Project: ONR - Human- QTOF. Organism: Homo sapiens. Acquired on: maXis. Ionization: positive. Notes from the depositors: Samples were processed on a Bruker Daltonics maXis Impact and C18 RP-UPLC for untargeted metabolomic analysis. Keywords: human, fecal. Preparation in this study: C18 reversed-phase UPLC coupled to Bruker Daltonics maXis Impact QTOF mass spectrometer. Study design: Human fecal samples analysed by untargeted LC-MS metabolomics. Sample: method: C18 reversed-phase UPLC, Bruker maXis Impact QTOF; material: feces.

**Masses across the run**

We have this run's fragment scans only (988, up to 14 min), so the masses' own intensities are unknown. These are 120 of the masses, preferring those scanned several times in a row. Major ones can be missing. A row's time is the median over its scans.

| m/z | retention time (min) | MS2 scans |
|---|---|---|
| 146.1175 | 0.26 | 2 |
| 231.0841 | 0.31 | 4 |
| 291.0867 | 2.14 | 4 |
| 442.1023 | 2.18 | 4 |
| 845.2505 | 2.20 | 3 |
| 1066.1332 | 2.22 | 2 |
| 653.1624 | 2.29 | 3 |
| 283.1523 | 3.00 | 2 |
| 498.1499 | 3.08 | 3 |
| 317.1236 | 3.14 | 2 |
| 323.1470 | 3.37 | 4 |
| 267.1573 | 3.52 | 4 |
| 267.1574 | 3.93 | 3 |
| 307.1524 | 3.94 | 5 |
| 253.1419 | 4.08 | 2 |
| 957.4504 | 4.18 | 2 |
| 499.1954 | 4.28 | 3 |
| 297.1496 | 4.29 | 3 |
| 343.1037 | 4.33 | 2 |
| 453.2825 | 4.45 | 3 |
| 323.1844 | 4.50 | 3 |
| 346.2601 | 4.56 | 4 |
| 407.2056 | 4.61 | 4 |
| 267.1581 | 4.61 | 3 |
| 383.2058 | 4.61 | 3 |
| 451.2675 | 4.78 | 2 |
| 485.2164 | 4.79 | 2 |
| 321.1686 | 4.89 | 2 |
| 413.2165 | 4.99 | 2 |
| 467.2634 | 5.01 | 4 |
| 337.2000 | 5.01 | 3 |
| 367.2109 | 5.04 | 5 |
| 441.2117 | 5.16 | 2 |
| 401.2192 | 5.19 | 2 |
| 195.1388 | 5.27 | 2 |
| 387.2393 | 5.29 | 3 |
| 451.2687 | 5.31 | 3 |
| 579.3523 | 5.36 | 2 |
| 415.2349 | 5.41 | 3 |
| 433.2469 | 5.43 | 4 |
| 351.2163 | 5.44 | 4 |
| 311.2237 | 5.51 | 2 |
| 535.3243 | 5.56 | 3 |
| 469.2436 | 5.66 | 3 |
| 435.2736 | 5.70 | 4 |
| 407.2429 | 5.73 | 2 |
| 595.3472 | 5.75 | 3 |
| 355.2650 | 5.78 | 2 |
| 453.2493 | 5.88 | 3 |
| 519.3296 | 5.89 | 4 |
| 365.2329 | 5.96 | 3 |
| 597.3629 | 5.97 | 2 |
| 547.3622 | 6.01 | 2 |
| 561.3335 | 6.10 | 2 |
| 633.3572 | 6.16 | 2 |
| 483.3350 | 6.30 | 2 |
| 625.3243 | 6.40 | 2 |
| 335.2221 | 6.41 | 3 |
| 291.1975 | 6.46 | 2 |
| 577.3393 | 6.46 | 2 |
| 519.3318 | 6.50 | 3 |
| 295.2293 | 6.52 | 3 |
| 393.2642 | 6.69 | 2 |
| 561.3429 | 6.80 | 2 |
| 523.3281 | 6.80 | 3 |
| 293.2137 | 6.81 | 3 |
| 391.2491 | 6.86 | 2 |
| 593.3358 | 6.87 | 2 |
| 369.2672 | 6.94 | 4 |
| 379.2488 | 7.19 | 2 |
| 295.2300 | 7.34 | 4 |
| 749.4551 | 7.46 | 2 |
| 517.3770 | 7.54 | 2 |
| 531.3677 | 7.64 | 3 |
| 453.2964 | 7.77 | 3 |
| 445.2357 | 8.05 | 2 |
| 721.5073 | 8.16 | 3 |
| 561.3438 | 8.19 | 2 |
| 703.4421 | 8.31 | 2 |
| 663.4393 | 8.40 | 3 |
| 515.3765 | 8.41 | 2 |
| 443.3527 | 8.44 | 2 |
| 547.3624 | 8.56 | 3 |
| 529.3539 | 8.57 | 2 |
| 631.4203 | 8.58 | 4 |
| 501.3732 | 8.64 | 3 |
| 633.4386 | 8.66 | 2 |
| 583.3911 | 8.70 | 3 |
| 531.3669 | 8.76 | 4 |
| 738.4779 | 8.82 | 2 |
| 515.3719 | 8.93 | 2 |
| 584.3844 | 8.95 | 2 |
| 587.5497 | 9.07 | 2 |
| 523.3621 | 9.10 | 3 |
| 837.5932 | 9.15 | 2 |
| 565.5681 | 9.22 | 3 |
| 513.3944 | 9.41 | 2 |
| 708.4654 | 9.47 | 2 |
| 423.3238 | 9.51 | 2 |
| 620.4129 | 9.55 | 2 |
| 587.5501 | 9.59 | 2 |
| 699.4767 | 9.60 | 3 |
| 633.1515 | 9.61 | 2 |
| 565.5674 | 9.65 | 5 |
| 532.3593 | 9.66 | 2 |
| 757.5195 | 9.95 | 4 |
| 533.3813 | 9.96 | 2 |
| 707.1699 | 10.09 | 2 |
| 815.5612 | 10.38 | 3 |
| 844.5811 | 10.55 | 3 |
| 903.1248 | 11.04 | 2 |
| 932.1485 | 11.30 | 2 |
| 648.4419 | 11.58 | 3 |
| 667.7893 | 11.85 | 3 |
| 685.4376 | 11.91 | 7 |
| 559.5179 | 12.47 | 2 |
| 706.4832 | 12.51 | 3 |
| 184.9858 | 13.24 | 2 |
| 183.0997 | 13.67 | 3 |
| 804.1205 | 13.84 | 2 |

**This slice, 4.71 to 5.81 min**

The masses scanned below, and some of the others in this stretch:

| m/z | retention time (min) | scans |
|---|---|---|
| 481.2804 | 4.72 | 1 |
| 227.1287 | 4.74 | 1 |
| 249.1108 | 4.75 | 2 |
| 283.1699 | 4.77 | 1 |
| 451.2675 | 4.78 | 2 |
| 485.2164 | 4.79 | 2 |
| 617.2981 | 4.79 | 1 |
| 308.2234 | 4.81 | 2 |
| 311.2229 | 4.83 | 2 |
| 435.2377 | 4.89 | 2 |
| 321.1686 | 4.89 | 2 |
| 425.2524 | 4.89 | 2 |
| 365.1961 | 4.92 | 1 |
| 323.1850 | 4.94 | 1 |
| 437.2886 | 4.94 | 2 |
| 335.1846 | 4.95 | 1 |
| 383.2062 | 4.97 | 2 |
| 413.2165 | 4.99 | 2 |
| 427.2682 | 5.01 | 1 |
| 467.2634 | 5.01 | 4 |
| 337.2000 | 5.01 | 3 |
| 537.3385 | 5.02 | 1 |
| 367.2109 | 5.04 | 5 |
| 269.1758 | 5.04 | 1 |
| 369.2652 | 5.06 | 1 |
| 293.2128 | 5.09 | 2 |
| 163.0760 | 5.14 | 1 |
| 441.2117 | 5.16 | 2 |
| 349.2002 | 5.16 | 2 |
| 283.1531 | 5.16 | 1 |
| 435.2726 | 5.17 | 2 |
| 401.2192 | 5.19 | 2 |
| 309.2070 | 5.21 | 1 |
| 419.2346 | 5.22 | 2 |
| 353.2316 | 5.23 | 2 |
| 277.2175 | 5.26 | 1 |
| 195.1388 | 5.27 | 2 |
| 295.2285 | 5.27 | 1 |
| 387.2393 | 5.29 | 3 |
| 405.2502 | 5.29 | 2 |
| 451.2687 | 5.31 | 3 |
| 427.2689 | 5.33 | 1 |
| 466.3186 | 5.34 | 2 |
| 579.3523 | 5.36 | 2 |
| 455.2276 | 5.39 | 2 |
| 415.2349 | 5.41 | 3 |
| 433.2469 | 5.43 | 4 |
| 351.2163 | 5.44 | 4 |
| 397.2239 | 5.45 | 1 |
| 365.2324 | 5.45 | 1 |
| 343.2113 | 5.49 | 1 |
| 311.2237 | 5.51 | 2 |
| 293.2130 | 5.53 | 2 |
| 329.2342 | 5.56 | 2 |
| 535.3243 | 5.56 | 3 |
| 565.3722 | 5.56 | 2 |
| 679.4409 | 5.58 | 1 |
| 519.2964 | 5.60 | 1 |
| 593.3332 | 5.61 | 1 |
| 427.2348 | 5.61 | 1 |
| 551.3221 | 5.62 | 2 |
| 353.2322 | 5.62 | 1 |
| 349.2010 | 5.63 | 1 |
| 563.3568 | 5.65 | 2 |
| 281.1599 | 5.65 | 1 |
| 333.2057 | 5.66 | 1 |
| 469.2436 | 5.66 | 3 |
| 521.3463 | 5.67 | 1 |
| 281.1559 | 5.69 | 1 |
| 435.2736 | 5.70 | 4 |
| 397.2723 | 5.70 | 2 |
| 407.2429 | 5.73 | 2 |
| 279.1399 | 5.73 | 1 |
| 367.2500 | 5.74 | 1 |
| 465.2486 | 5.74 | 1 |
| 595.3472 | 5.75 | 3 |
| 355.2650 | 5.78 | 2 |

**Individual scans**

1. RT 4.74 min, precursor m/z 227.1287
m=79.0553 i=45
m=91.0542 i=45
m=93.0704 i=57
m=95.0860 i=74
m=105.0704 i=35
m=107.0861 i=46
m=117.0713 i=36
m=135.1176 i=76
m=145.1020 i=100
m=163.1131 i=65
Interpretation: Neutral losses: CH2O2 + H2O to 163.1131, C5H8O4 to 95.0860. Tentative formulas, best first: C12H19O4+, score 0.83. Under C12H19O4+: fragments: 163.1131 C11H15O+, 145.1020 C11H13+, 135.1176 C10H15+, 117.0713 C9H9+, 107.0861 C8H11+, 105.0704 C8H9+, 95.0860 C7H11+, 93.0704 C7H9+, 91.0542 C7H7+, 79.0553 C6H7+.

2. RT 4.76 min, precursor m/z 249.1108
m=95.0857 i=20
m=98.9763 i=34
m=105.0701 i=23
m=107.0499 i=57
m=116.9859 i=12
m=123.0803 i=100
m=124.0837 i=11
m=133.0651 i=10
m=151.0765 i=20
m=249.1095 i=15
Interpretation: Tentative composition C12H18NaO4+.
Annotated peaks: 249.1095 = C12H18NaO4+ precursor; 151.0765 = C9H11O2+ (C3H7NaO2 lost); 107.0499 = C7H7O+; 105.0701 = C8H9+

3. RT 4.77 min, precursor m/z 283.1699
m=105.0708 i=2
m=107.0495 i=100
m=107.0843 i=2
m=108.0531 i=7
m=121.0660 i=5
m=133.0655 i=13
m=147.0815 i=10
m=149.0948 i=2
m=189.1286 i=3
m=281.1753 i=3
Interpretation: Ion formula C19H23O2+; adduct and structure open.
Candidates for C19H24O3 [M+H-H2O]+, with the chance of each: Centrolobol, Oc1ccc(CCCCC(O)CCc2ccc(O)cc2)cc1, p=0.10; not listed, p=0.90
Annotated peaks: 147.0815 = C10H11O+; 133.0655 = C9H9O+; 121.0660 = C8H9O+; 107.0495 = C7H7O+

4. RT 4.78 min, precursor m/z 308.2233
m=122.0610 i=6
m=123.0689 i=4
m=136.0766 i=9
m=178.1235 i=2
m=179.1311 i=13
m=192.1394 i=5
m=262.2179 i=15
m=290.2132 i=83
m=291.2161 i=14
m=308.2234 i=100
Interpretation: Likely formula C18H29NO3 ([M+H]+, ion C18H30NO3+).
Annotated peaks: 308.2234 = C18H30NO3+ precursor; 290.2132 = C18H28NO2+ (H2O lost); 262.2179 = C17H28NO+ (CH2O2 lost); 192.1394 = C12H18NO+; 136.0766 = C8H10NO+; 122.0610 = C7H8NO+

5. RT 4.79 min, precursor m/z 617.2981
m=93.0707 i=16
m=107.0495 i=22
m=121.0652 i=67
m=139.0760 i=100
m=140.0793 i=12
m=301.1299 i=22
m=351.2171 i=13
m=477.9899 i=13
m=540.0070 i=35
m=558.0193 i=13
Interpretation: Tentative composition C33H45O11+.
Annotated peaks: 351.2171 = C20H31O5+; 301.1299 = C14H21O7+; 139.0760 = C8H11O2+; 121.0652 = C8H9O+; 107.0495 = C7H7O+; 93.0707 = C7H9+

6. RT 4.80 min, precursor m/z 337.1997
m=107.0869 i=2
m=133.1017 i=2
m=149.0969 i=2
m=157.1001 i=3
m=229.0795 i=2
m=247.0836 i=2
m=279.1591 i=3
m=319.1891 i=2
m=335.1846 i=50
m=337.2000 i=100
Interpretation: Tentative composition C17H30NaO5+. This scan alone may not settle the call.

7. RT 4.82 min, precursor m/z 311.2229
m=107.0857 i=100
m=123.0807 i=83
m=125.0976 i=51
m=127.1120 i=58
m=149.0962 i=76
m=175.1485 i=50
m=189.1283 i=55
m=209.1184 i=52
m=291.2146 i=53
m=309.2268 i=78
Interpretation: Ion formula C18H31O4+; adduct and structure open.
Annotated peaks: 209.1184 = C12H17O3+; 175.1485 = C13H19+; 149.0962 = C10H13O+; 127.1120 = C8H15O+; 125.0976 = C8H13O+; 123.0807 = C8H11O+; 107.0857 = C8H11+

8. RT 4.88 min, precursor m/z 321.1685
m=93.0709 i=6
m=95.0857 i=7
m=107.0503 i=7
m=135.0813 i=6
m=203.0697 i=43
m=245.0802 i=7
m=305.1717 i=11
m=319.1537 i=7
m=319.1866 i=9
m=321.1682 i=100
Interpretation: Tentative composition C16H26NaO5+. This scan alone may not settle the call.
Candidates for C16H26O5 [M+Na]+, with the chance of each: Artemether, COC1OC2OC3(C)CCC4C(C)CCC(C1C)C24OO3, p=0.19; not listed, p=0.81
Annotated peaks: 321.1682 = C16H26NaO5+ precursor; 203.0697 = C10H12NaO3+; 135.0813 = C9H11O+; 107.0503 = C7H7O+; 95.0857 = C7H11+; 93.0709 = C7H9+

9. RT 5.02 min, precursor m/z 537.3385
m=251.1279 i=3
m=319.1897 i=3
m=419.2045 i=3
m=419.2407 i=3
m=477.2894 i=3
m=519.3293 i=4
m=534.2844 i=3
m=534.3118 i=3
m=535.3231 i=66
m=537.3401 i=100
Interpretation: Tentative formulas, best first: C29H49N2O5S+, score 0.58. Under C29H49N2O5S+: fragment formulas: 519.3293 C29H47N2O4S+, 251.1279 C14H19O4+.

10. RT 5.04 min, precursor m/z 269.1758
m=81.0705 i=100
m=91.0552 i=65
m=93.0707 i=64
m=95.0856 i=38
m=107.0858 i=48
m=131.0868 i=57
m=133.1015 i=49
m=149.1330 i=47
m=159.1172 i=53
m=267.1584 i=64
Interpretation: Ion formula C15H25O4+; adduct and structure open. This scan alone may not settle the call.
Annotated peaks: 159.1172 = C12H15+; 149.1330 = C11H17+; 133.1015 = C10H13+; 131.0868 = C10H11+; 107.0858 = C8H11+; 95.0856 = C7H11+; 93.0707 = C7H9+; 91.0552 = C7H7+; 81.0705 = C6H9+

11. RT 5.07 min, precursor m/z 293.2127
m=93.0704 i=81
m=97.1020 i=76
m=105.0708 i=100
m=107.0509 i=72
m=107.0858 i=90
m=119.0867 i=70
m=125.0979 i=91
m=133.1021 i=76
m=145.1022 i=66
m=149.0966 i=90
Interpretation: Ion formula C18H29O3+; adduct and structure open.
Annotated peaks: 149.0966 = C10H13O+; 145.1022 = C11H13+; 133.1021 = C10H13+; 125.0979 = C8H13O+; 119.0867 = C9H11+; 107.0858 = C8H11+; 107.0509 = C7H7O+; 105.0708 = C8H9+; 97.1020 = C7H13+; 93.0704 = C7H9+

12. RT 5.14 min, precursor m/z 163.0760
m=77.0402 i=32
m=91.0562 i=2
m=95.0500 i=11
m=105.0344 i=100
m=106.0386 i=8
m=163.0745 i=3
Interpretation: Ion formula C10H11O2+; adduct and structure open.
Candidates, with the chance of each: Allyl benzoate, C=CCOC(=O)c1ccccc1 as [M+H]+, p=0.20; Benzoylacetone, CC(=O)CC(=O)c1ccccc1 as [M+H]+, p=0.11; 3-hydroxypropyl benzoate, O=C(OCCCO)c1ccccc1 as [M+H-H2O]+, p=0.06; not listed, p=0.63
Annotated peaks: 105.0344 = C7H5O+ (C3H6O lost); 95.0500 = C6H7O+ (C4H4O lost); 77.0402 = C6H5+ (C4H6O2 lost)

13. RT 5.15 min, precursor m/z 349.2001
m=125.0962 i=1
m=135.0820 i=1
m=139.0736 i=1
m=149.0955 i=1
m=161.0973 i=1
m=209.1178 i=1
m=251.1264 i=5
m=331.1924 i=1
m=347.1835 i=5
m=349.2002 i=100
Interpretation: Tentative composition C18H30NaO5+. This scan alone may not settle the call.
Annotated peaks: 349.2002 = C18H30NaO5+ precursor; 331.1924 = C18H28NaO4+ (H2O lost); 251.1264 = C12H20NaO4+ (C6H10O lost); 161.0973 = C11H13O+; 139.0736 = C6H12NaO2+; 135.0820 = C9H11O+

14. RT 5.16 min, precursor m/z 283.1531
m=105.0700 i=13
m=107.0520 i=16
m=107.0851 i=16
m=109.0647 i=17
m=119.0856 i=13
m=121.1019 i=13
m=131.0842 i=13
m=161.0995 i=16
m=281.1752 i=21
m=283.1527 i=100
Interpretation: Tentative composition C15H23O5+.
Annotated peaks: 283.1527 = C15H23O5+ precursor; 121.1019 = C9H13+; 119.0856 = C9H11+; 109.0647 = C7H9O+; 107.0851 = C8H11+; 105.0700 = C8H9+

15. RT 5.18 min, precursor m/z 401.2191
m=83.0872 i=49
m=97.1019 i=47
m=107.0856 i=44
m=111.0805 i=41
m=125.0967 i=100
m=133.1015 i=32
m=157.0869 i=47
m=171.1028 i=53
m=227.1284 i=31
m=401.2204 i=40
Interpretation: Ion formula C20H33O8+; adduct and structure open.
Annotated peaks: 401.2204 = C20H33O8+ precursor; 227.1284 = C12H19O4+; 171.1028 = C9H15O3+; 157.0869 = C8H13O3+; 133.1015 = C10H13+; 125.0967 = C8H13O+; 111.0805 = C7H11O+; 107.0856 = C8H11+; 97.1019 = C7H13+; 83.0872 = C6H11+

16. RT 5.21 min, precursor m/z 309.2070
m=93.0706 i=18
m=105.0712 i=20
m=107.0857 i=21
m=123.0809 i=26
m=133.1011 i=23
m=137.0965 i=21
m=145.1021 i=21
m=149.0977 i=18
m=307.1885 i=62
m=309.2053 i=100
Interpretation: Tentative composition C18H29O4+.
Annotated peaks: 309.2053 = C18H29O4+ precursor; 149.0977 = C10H13O+; 145.1021 = C11H13+; 137.0965 = C9H13O+; 133.1011 = C10H13+; 123.0809 = C8H11O+; 107.0857 = C8H11+; 105.0712 = C8H9+; 93.0706 = C7H9+

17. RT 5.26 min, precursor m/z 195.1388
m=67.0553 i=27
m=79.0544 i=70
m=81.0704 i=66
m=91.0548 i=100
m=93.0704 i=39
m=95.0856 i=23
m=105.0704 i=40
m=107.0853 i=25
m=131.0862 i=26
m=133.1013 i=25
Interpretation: Ion formula C12H19O2+; adduct and structure open.
Annotated peaks: 133.1013 = C10H13+ (C2H6O2 lost); 131.0862 = C10H11+; 107.0853 = C8H11+ (C4H8O2 lost); 105.0704 = C8H9+ (C4H10O2 lost); 95.0856 = C7H11+; 93.0704 = C7H9+; 91.0548 = C7H7+; 81.0704 = C6H9+; 79.0544 = C6H7+; 67.0553 = C5H7+

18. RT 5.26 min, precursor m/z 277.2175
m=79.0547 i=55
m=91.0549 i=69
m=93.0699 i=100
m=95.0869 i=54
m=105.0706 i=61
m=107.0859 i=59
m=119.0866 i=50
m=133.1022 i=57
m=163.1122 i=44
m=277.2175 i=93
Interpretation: Ion formula C18H29O2+; adduct and structure open.
Annotated peaks: 277.2175 = C18H29O2+ precursor; 163.1122 = C11H15O+; 133.1022 = C10H13+; 119.0866 = C9H11+; 107.0859 = C8H11+; 105.0706 = C8H9+; 95.0869 = C7H11+; 93.0699 = C7H9+; 91.0549 = C7H7+; 79.0547 = C6H7+

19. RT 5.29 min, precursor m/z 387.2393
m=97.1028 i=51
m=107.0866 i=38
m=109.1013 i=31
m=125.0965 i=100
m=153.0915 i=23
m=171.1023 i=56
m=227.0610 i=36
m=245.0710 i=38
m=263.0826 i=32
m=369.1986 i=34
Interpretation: Ion formula C20H35O7+; adduct and structure open.
Annotated peaks: 171.1023 = C9H15O3+; 153.0915 = C9H13O2+; 125.0965 = C8H13O+; 109.1013 = C8H13+; 107.0866 = C8H11+; 97.1028 = C7H13+

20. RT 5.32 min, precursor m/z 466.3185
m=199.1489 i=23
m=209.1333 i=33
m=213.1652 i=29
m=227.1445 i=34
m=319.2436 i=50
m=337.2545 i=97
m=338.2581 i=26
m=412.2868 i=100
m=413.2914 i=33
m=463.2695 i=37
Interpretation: Level 3: C26H43NO6 | [M+H]+ | glycocholic acid or isomer | CC(CCC(=O)NCC(=O)O)C1CCC2C3C(O)CC4CC(O)CCC4(C)C3CC(O)C12C. Class: Lipids and lipid-like molecules > Steroids and steroid derivatives.
Annotated peaks: 412.2868 = C26H38NO3+ (3 H2O lost); 337.2545 = C24H33O+; 319.2436 = C24H31+; 227.1445 = C16H19O+; 213.1652 = C16H21+; 209.1333 = C16H17+; 199.1489 = C15H19+

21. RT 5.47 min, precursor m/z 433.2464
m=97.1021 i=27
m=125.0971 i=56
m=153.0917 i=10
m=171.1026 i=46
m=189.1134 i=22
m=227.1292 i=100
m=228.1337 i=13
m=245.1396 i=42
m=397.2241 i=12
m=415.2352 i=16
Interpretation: Tentative composition C21H37O9+.
Annotated peaks: 415.2352 = C21H35O8+ (H2O lost); 397.2241 = C21H33O7+ (2 H2O lost); 245.1396 = C12H21O5+; 227.1292 = C12H19O4+; 189.1134 = C9H17O4+; 171.1026 = C9H15O3+; 153.0917 = C9H13O2+; 125.0971 = C8H13O+; 97.1021 = C7H13+

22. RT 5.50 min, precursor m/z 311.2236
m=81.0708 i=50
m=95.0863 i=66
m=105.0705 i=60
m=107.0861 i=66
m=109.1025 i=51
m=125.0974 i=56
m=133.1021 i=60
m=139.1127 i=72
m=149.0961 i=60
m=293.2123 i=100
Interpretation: Ion formula C18H31O4+; adduct and structure open.
Annotated peaks: 293.2123 = C18H29O3+ (H2O lost); 149.0961 = C10H13O+; 139.1127 = C9H15O+; 133.1021 = C10H13+; 125.0974 = C8H13O+; 109.1025 = C8H13+; 107.0861 = C8H11+; 105.0705 = C8H9+; 95.0863 = C7H11+; 81.0708 = C6H9+

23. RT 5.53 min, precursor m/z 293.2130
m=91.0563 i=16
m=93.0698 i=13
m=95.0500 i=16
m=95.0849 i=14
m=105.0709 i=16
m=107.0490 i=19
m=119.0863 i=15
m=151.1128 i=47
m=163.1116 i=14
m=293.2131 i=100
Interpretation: Ion formula C18H29O3+; adduct and structure open.
Annotated peaks: 293.2131 = C18H29O3+ precursor; 163.1116 = C11H15O+; 151.1128 = C10H15O+; 119.0863 = C9H11+; 107.0490 = C7H7O+; 105.0709 = C8H9+; 95.0849 = C7H11+; 95.0500 = C6H7O+; 93.0698 = C7H9+; 91.0563 = C7H7+

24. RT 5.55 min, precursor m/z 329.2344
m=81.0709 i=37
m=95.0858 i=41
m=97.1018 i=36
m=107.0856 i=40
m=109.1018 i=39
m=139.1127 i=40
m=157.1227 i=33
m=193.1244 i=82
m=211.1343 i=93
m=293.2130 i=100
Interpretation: Tentative composition C18H33O5+.
Annotated peaks: 293.2130 = C18H29O3+ (2 H2O lost); 211.1343 = C12H19O3+; 157.1227 = C9H17O2+; 139.1127 = C9H15O+; 109.1018 = C8H13+; 107.0856 = C8H11+; 97.1018 = C7H13+; 95.0858 = C7H11+; 81.0709 = C6H9+

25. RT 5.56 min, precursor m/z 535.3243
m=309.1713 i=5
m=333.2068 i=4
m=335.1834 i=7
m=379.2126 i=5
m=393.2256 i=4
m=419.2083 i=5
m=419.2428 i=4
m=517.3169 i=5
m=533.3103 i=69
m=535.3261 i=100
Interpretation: Tentative formulas, best first: C25H47N2O10+, score 0.43; C28H48NaO8+, score 0.32.

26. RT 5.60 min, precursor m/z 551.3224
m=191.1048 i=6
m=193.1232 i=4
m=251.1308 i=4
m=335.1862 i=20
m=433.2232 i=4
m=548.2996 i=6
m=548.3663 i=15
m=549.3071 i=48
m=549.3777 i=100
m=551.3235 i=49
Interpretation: Tentative composition C28H48NaO9+.

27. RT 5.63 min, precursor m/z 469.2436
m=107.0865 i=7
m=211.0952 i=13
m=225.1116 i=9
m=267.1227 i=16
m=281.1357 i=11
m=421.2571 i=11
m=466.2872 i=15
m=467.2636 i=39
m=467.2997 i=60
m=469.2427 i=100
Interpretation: Tentative composition C22H38NaO9+.

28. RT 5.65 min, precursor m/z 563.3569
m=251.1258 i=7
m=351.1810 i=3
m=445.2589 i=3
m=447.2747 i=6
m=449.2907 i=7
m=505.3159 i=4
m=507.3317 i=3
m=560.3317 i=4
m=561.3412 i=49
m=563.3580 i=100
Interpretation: Tentative composition C30H52NaO8+. This scan alone may not settle the call.

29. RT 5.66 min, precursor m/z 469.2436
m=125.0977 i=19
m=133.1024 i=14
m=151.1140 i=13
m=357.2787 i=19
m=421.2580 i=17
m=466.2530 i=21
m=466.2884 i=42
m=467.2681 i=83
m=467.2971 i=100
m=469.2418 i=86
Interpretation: Tentative composition C22H38NaO9+. Some main peaks are unassigned, so the spectrum may be mixed.

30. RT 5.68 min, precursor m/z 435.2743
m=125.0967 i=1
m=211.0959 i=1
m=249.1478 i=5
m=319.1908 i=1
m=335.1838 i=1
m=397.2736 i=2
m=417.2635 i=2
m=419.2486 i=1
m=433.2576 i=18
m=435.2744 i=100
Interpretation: Tentative composition C23H40NaO6+. This scan alone may not settle the call.

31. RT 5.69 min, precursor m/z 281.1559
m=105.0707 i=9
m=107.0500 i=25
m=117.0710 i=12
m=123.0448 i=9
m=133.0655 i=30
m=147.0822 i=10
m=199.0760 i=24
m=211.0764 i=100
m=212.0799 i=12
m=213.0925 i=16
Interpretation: Likely formula C19H20O2 ([M+H]+, ion C19H21O2+).
Candidates, with the chance of each: Oc1ccc2cc1Oc1ccc(cc1)CCCC=CCC2 as [M+H]+, p=0.45; Acerogenin B, Oc1ccc2cc1Oc1ccc(cc1)CCCCC(O)CC2 as [M+H-H2O]+, p=0.03; not listed, p=0.52
Annotated peaks: 213.0925 = C14H13O2+ (C5H8 lost); 211.0764 = C14H11O2+ (C5H10 lost); 199.0760 = C13H11O2+ (C6H10 lost); 147.0822 = C10H11O+; 133.0655 = C9H9O+; 123.0448 = C7H7O2+; 117.0710 = C9H9+; 107.0500 = C7H7O+; 105.0707 = C8H9+

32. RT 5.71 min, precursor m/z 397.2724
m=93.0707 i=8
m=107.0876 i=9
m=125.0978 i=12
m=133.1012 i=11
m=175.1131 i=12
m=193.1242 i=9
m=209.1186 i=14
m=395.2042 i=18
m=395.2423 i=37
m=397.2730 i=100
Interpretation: By mass alone: 107.0876 C8H11+.

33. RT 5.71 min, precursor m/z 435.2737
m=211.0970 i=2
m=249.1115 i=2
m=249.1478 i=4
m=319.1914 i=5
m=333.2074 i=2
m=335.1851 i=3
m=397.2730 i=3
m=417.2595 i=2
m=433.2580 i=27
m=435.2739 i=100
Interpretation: Tentative composition C23H40NaO6+. This scan alone may not settle the call.

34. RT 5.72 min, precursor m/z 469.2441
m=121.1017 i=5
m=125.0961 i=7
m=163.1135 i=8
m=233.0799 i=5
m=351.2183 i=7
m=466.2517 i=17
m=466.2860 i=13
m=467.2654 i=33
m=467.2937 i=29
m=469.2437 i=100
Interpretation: Tentative composition C22H38NaO9+. This scan alone may not settle the call.

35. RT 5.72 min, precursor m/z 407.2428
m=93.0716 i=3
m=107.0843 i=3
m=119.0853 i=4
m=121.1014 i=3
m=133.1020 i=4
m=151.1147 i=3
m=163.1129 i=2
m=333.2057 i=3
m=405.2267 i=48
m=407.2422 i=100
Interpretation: Tentative composition C21H36NaO6+. This scan alone may not settle the call.

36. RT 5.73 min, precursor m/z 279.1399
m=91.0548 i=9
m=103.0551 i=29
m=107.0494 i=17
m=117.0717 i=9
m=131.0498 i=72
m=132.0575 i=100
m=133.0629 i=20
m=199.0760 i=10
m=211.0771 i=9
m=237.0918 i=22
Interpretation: Ion formula C19H19O2+; adduct and structure open.
Candidates, with the chance of each: Oc1ccc2cc1Oc1ccc(cc1)CCC=CC=CC2 as [M+H]+, p=0.21; Oc1ccc2cc1Oc1ccc(cc1)CCC=CC(O)CC2 as [M+H-H2O]+, p=0.03; not listed, p=0.76
Annotated peaks: 237.0918 = C16H13O2+ (C3H6 lost); 211.0771 = C14H11O2+ (C5H8 lost); 199.0760 = C13H11O2+ (C6H8 lost); 131.0498 = C9H7O+; 117.0717 = C9H9+; 107.0494 = C7H7O+; 103.0551 = C8H7+; 91.0548 = C7H7+

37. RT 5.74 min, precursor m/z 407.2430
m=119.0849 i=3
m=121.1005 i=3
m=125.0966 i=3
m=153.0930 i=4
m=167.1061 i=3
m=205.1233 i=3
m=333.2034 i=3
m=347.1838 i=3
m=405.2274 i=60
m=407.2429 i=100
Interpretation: Likely formula C21H36O6 ([M+Na]+, ion C21H36NaO6+).

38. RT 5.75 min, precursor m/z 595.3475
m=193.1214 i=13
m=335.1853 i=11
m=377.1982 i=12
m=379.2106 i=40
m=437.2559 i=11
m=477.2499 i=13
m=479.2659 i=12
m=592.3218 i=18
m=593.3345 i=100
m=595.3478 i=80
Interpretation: Tentative composition C30H52NaO10+.
Annotated peaks: 595.3478 = C30H52NaO10+ precursor; 479.2659 = C24H40NaO8+; 477.2499 = C24H38NaO8+; 377.1982 = C19H30NaO6+

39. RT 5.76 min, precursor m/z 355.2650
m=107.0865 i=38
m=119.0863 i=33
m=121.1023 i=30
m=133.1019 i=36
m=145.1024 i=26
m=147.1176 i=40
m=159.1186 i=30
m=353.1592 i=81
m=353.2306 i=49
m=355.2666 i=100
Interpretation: Likely formula C24H38O4 ([M+H-2H2O]+, ion C24H35O2+). Likely class: Steroids and steroid derivatives.
Candidates for C24H38O4 [M+H-2H2O]+, with the chance of each: 3alpha,12beta-Dihydroxy-5beta-chol-9(11)-en-24-oic Acid, CC(CCC(=O)O)C1CCC2C3CCC4CC(O)CCC4(C)C3=CC(O)C12C, p=0.17; CC(CCC(=O)O)C1CCC2C3C(O)CC4CCC=CC4(C)C3CC(O)C12C, p=0.14; not listed, p=0.69
Annotated peaks: 355.2666 = C24H35O2+ precursor; 159.1186 = C12H15+; 147.1176 = C11H15+; 145.1024 = C11H13+; 133.1019 = C10H13+; 121.1023 = C9H13+; 119.0863 = C9H11+; 107.0865 = C8H11+

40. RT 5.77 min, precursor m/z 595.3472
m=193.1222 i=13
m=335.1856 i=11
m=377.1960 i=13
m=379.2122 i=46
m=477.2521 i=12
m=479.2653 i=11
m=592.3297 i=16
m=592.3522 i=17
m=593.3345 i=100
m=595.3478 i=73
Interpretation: Tentative composition C30H52NaO10+.

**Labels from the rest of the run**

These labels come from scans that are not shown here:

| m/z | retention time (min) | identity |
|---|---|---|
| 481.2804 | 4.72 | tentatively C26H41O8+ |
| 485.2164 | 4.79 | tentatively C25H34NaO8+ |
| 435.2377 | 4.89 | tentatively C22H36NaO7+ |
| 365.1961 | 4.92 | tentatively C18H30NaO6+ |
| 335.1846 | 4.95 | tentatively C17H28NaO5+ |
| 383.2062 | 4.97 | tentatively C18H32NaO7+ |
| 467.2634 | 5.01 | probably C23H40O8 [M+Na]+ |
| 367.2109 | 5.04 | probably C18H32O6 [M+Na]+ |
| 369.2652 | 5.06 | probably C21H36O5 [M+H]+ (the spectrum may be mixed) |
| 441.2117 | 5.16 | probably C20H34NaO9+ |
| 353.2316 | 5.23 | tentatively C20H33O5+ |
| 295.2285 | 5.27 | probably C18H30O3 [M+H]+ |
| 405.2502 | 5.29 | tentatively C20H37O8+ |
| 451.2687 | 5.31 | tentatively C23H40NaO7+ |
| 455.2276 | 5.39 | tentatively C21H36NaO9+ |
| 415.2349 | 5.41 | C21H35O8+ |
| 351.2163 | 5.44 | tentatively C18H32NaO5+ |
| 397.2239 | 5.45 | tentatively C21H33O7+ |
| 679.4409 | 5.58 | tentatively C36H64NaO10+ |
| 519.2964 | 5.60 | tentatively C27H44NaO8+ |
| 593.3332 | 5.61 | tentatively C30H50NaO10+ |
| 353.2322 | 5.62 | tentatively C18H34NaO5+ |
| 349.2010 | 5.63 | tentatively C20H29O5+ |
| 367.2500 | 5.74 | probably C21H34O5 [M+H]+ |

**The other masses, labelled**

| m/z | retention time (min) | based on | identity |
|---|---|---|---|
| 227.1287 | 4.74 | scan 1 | no label |
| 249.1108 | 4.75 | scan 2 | tentatively C12H18NaO4+ |
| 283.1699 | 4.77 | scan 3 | C19H23O2+ |
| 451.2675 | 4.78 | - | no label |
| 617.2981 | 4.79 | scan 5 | tentatively C33H45O11+ |
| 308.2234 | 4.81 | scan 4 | probably C18H29NO3 [M+H]+ |
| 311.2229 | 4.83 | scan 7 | C18H31O4+ |
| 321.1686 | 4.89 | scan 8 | tentatively C16H26NaO5+ |
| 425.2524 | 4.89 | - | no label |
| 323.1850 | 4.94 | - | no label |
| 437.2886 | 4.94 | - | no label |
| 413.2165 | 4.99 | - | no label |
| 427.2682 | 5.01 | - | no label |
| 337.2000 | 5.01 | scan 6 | tentatively C17H30NaO5+ |
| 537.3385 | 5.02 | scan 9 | no label |
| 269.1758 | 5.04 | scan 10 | probably C15H25O4+ |
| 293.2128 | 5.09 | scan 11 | C18H29O3+ |
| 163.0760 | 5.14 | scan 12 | C10H11O2+ |
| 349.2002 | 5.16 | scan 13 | tentatively C18H30NaO5+ |
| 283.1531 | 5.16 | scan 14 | tentatively C15H23O5+ |
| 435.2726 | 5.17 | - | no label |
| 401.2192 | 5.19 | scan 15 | C20H33O8+ |
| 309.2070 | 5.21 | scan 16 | tentatively C18H29O4+ |
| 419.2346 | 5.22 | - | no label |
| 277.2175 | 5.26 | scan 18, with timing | probably [M+H-H2O]+ of the molecule that gives 295.2285 (C18H30O3) |
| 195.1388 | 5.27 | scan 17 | C12H19O2+ |
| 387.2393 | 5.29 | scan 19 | C20H35O7+ |
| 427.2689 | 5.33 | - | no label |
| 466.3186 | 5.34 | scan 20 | tentatively glycocholic acid or an isomer, C26H43NO6 [M+H]+ |
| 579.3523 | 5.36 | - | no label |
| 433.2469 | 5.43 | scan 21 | tentatively C21H37O9+ |
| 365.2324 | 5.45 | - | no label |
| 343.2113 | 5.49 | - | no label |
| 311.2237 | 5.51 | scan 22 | C18H31O4+ |
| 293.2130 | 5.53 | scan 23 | C18H29O3+ |
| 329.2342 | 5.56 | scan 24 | tentatively C18H33O5+ |
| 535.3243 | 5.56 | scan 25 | no label |
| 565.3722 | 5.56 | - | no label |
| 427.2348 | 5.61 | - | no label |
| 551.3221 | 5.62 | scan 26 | tentatively C28H48NaO9+ |
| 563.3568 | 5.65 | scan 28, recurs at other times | tentatively C30H52NaO8+ (perhaps background, or a peak's tail) |
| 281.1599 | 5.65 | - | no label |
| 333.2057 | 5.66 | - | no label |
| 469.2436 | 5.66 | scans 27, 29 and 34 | tentatively C22H38NaO9+ |
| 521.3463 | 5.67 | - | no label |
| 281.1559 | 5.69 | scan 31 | probably C19H20O2 [M+H]+ |
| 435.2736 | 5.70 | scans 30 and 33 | tentatively C23H40NaO6+ |
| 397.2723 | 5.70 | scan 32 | no label |
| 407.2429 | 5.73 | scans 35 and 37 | probably C21H36O6 [M+Na]+ |
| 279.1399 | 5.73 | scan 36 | C19H19O2+ |
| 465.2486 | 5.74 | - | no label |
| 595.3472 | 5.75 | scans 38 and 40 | tentatively C30H52NaO10+ |
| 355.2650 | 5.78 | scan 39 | probably C24H38O4 [M+H-2H2O]+ |

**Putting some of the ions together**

- At 5.27 min, 2 masses probably come from one molecule, C18H30O3: 295.2285 [M+H]+ and 277.2175 [M+H-H2O]+.